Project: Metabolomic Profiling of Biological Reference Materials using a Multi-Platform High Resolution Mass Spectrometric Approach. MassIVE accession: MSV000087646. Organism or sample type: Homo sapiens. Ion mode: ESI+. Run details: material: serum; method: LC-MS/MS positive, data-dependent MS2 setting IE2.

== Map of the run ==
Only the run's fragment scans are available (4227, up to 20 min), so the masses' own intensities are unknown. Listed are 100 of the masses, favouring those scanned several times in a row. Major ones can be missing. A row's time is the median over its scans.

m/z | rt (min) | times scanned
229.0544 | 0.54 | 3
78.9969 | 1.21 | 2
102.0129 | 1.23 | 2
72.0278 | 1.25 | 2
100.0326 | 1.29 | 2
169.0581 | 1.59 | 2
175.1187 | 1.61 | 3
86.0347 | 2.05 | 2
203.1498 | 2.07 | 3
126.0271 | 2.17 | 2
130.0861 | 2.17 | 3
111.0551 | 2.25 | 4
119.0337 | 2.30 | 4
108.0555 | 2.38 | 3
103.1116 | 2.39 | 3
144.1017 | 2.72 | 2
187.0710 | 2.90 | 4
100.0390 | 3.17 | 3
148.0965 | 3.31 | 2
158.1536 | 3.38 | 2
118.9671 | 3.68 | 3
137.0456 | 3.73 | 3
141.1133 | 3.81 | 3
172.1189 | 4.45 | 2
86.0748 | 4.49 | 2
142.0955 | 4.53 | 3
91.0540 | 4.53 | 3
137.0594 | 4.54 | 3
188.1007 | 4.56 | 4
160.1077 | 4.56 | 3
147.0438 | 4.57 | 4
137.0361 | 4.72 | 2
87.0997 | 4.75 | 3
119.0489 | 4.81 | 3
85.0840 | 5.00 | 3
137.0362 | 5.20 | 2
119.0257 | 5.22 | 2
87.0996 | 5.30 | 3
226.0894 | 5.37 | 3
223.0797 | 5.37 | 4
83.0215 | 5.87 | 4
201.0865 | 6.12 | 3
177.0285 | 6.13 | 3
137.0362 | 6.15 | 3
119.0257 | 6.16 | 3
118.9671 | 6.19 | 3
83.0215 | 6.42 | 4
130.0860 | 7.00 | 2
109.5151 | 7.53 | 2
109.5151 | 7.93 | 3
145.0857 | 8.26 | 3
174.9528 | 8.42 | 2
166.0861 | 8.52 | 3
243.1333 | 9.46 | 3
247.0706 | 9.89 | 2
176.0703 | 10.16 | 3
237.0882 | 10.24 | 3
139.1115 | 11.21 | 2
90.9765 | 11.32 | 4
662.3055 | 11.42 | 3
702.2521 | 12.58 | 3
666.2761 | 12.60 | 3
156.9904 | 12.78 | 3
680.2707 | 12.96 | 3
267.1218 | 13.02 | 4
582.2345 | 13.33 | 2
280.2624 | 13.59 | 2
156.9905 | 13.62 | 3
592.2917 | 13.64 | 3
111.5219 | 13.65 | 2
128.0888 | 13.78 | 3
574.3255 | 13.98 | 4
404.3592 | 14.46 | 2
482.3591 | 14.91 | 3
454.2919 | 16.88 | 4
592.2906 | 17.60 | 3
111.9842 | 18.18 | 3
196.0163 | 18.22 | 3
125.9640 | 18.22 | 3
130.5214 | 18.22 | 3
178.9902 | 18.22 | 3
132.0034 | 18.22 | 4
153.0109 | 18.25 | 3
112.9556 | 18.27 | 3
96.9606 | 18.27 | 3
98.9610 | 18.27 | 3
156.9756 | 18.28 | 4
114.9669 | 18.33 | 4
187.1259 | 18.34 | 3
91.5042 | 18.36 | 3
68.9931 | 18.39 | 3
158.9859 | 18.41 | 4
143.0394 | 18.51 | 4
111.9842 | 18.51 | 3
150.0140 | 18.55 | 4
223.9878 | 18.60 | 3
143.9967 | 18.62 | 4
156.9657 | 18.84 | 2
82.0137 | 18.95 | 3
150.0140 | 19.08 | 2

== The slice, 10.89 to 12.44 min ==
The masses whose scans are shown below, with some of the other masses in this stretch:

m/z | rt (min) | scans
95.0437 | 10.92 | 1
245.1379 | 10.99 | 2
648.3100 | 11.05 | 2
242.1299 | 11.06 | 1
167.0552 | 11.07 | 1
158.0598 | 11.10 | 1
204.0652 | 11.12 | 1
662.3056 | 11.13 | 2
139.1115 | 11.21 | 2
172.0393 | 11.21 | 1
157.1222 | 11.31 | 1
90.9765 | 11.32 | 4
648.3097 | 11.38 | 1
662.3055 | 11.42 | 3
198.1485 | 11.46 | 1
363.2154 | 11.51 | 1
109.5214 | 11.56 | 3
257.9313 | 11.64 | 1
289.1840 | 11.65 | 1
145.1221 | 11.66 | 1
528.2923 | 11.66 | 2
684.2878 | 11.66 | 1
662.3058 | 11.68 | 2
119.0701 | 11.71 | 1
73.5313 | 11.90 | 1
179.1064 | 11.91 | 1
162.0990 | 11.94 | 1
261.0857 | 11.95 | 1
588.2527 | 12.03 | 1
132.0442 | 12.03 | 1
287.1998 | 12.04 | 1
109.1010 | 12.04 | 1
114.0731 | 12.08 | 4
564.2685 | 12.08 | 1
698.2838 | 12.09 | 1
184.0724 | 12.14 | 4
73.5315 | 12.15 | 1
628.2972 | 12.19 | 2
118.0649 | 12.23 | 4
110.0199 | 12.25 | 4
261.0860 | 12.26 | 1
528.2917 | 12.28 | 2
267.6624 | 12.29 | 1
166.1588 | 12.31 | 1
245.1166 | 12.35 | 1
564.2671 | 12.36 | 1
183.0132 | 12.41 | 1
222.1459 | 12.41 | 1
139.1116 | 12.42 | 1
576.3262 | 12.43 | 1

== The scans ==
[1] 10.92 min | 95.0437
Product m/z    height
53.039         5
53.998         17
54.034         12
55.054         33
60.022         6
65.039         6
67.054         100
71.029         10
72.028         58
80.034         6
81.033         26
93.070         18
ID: No formula scored well. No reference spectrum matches.

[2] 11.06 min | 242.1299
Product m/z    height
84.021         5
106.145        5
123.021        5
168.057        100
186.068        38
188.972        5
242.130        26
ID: Tentatively threo-Dihydrobupropion, CC(NC(C)(C)C)C(O)c1cccc(Cl)c1 (C13H20ClNO, [M+H]+). Estimated probability 0.62.
Structure candidates for C13H20ClNO [M+H]+, most likely first: 0.62 threo-Dihydrobupropion, CC(NC(C)(C)C)C(O)c1cccc(Cl)c1; 0.04 CC(NC(C)(C)C)C(O)c1ccccc1Cl (in silico); 0.03 2-(tert-butylamino)-1-(4-chlorophenyl)propan-1-ol, CC(NC(C)(C)C)C(O)c1ccc(Cl)cc1; 0.31 something else
Peak assignments: 168.057: C9H11ClN+ loss of C4H10O; 186.068: C9H13ClNO+ loss of C4H8; 242.130: C13H21ClNO+ (precursor)

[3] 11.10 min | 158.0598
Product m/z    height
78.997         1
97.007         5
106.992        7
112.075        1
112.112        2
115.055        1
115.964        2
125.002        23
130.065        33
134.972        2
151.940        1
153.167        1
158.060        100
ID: Ion formula C10H8NO+; adduct and structure open. May be an in-source fragment.

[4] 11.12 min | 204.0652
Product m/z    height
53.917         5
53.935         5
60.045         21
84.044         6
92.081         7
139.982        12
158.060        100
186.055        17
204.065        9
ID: Tentatively Indole-3-pyrubate, O=C(O)C(=O)Cc1c[nH]c2ccccc12 (C11H9NO3, [M+H]+). Estimated probability 0.67.
Structure candidates for C11H9NO3 [M+H]+, most likely first: 0.67 Indole-3-pyrubate, O=C(O)C(=O)Cc1c[nH]c2ccccc12; 0.03 3-(1H-indol-2-yl)-2-oxopropanoic acid, O=C(O)C(=O)Cc1cc2ccccc2[nH]1; 0.30 something else
Peak assignments: 84.044: C4H6NO+ loss of C7H4O2; 158.060: C10H8NO+ loss of CH2O2; 186.055: C11H8NO2+ loss of H2O; 204.065: C11H10NO3+ (precursor)

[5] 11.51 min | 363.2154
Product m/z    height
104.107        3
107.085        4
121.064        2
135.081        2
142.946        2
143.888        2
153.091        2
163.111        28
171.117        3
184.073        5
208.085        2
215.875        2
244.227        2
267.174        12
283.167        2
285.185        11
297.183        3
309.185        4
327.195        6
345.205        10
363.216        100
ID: C21H31O5+; most likely C21H30O5 as [M+H]+. No structure assigned. Estimated probability 0.95.
Structure candidates for C21H30O5 [M+H]+, most likely first: 0.16 CC12CCC(=O)C=C1CCC1C2C(=O)CC2(C)C1CCC2(O)C(O)CO; 0.05 CC12CCC(=O)C=C1CCC1C2C(=O)CC2(C)C(C(O)CO)CCC12O; 0.04 CC(=O)C1C(O)C(O)C2C3CCC4=CC(=O)CCC4(C)C3C(O)CC12C; 0.04 CC(=O)C1(O)CCC2C3CC4OC45CC(=O)CCC5(C)C3C(O)CC21C; 0.71 something else
Peak assignments: 107.085: C8H11+; 121.064: C8H9O+; 135.081: C9H11O+; 153.091: C9H13O2+; 163.111: C11H15O+; 171.117: C13H15+ loss of C8H16O5; 267.174: C19H23O+; 285.185: C19H25O2+ loss of C2H6O3; 309.185: C21H25O2+ loss of 3 H2O; 327.195: C21H27O3+ loss of 2 H2O; 345.205: C21H29O4+ loss of H2O; 363.216: C21H31O5+ (precursor)

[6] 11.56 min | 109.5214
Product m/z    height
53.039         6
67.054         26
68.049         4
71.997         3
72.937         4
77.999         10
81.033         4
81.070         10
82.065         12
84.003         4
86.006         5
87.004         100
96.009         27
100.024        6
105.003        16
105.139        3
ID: No formula scored well. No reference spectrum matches.

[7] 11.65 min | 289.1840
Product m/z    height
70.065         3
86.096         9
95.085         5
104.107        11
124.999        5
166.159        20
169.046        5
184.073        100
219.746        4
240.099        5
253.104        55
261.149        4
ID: By mass alone: 104.107 C5H14NO+, 86.096 C5H12N+. No formula scored well. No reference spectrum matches.

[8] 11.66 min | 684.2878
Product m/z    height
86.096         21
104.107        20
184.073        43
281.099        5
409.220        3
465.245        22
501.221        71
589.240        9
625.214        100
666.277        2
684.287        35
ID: Precursor loses C3H9N to 625.214. By mass alone: 104.107 C5H14NO+, 86.096 C5H12N+. Ranked ion formulas (unconfirmed): C36H43N3NaO9+ 0.12. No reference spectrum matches.

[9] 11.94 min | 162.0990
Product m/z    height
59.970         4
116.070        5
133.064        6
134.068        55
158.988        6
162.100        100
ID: Ion formula C11H13O+; adduct and structure open. The selected precursor is its M+1 isotope peak.

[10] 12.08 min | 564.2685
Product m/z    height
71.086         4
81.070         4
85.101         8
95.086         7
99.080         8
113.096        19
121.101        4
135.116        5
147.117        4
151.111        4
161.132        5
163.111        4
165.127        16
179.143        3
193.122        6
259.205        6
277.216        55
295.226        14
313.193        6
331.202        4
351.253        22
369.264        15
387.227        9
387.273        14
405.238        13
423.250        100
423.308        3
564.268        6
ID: Precursor loses C2H8NO4P to 423.250. By mass alone: 165.127 C11H17O+, 113.096 C7H13O+, 99.080 C6H11O+, 95.086 C7H11+, 85.101 C6H13+. Ranked ion formulas (unconfirmed): C27H44NNaO8P+ 0.10. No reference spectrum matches.

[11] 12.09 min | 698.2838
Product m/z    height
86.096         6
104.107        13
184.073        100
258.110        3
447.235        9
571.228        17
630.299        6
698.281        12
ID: By mass alone: 104.107 C5H14NO+, 86.096 C5H12N+. No formula scored well. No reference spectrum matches.

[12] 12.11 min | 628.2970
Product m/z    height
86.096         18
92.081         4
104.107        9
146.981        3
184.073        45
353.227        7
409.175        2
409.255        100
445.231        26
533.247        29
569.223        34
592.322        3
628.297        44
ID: Precursor loses C3H9N to 569.223. By mass alone: 104.107 C5H14NO+, 86.096 C5H12N+. No formula scored well. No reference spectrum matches.

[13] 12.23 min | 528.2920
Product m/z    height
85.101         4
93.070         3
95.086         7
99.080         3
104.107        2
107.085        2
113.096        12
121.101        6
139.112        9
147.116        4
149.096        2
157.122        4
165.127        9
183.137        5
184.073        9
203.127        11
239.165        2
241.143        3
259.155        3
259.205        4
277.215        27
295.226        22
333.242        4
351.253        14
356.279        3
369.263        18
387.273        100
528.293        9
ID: Ion formula probably C23H47NO10P+. Estimated probability 0.54.
Peak assignments: 85.101: C6H13+; 95.086: C7H11+; 113.096: C7H13O+; 121.101: C9H13+; 139.112: C9H15O+; 165.127: C11H17O+; 183.137: C11H19O2+; 184.073: C5H15NO4P+; 203.127: C10H19O4+; 277.215: C18H29O2+; 295.226: C18H31O3+; 333.242: C21H33O3+; 351.253: C21H35O4+; 369.263: C21H37O5+; 387.273: C21H39O6+ loss of C2H8NO4P; 528.293: C23H47NO10P+ (precursor)

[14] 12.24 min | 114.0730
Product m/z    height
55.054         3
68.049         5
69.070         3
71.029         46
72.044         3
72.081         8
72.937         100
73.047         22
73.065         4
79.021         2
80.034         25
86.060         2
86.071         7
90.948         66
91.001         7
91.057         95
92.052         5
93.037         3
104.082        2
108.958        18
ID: No formula scored well. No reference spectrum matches.

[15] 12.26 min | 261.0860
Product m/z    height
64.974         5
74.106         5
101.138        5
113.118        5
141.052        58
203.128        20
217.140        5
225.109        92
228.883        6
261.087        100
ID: Ion formula probably C10H19ClNaO4+. Estimated probability 0.70.
Peak assignments: 141.052: C5H10NaO3+ loss of C5H9ClO; 203.128: C10H19O4+ loss of ClNa; 225.109: C10H18NaO4+ loss of HCl; 261.087: C10H19ClNaO4+ (precursor)

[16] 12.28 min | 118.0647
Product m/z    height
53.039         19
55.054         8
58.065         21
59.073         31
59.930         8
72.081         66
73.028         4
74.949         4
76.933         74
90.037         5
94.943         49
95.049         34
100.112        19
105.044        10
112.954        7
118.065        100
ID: Ion formula C8H8N+; adduct and structure open.

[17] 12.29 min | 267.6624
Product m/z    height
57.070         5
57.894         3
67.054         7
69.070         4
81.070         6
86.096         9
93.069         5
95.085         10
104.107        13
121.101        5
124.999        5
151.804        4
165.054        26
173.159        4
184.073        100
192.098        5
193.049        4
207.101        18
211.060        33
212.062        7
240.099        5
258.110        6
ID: By mass alone: 67.054 C5H7+, 57.070 C4H9+. No formula scored well. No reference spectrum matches.

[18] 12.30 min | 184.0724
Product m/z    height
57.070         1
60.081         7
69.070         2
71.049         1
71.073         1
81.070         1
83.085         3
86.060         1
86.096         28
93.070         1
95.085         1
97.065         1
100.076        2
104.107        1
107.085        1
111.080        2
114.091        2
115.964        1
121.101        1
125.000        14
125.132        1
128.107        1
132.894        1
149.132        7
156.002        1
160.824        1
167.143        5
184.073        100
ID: Ion formula probably C5H15NO4P+. Estimated probability 0.66.
Peak assignments: 60.081: C3H10N+ loss of C2H5O4P; 69.070: C5H9+; 86.096: C5H12N+ loss of H3PO4; 100.076: C5H10NO+; 125.000: C2H6O4P+ loss of C3H9N; 184.073: C5H15NO4P+ (precursor)

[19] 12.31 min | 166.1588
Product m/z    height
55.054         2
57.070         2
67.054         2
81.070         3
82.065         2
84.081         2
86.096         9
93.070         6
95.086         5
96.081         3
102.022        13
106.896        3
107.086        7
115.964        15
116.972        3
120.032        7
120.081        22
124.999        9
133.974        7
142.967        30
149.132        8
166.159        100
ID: Ion formula probably C11H20N+.

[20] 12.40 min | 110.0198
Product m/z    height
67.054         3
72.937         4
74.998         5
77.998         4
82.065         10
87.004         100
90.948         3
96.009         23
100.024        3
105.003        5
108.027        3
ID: Reads as inorganic or metal-containing ion. Estimated probability 0.92.

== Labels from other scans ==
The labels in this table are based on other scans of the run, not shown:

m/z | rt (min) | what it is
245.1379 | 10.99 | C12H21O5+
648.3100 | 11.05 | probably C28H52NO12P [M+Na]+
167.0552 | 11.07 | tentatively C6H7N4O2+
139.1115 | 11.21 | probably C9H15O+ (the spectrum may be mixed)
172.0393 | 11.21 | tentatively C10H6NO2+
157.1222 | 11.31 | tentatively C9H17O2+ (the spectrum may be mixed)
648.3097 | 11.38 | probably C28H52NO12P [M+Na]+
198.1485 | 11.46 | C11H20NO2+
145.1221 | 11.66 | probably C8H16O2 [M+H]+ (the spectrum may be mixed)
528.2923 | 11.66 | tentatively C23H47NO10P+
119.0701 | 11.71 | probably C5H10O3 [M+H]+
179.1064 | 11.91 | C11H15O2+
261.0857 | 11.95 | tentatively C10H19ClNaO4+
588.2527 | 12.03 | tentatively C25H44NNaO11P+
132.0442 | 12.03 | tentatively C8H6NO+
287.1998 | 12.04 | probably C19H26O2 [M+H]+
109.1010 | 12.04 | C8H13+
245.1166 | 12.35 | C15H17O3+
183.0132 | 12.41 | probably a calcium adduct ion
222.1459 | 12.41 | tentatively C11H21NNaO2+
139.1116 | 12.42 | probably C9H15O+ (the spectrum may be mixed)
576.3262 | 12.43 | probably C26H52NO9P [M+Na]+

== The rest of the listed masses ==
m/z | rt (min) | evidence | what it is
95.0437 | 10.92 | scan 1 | not assigned
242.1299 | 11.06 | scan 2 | tentatively threo-Dihydrobupropion, C13H20ClNO [M+H]+
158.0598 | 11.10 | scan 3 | probably C10H8NO+
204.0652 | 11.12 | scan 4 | tentatively Indole-3-pyrubate, C11H9NO3 [M+H]+
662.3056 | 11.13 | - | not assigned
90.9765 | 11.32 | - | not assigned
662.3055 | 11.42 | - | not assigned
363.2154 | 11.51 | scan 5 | probably C21H30O5 [M+H]+
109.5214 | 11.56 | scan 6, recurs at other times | not assigned (perhaps background, or a peak's tail)
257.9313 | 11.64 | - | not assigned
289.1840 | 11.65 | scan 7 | not assigned
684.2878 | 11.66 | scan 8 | not assigned
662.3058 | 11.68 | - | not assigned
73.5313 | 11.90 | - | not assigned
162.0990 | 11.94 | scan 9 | perhaps an isotope peak of C11H13O+
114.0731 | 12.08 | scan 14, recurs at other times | not assigned (perhaps background, or a peak's tail)
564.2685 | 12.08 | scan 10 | not assigned
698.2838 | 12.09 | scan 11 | not assigned
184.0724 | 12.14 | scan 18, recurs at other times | tentatively C5H15NO4P+ (perhaps background, or a peak's tail)
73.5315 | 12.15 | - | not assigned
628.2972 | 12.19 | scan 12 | not assigned
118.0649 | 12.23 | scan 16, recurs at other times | probably C8H8N+ (perhaps background, or a peak's tail)
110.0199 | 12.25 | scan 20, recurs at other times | probably an inorganic or metal-containing ion (perhaps background, or a peak's tail)
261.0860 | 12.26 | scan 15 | tentatively C10H19ClNaO4+
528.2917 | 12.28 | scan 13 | tentatively C23H47NO10P+
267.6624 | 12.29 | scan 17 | not assigned
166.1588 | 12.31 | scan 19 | tentatively C11H20N+
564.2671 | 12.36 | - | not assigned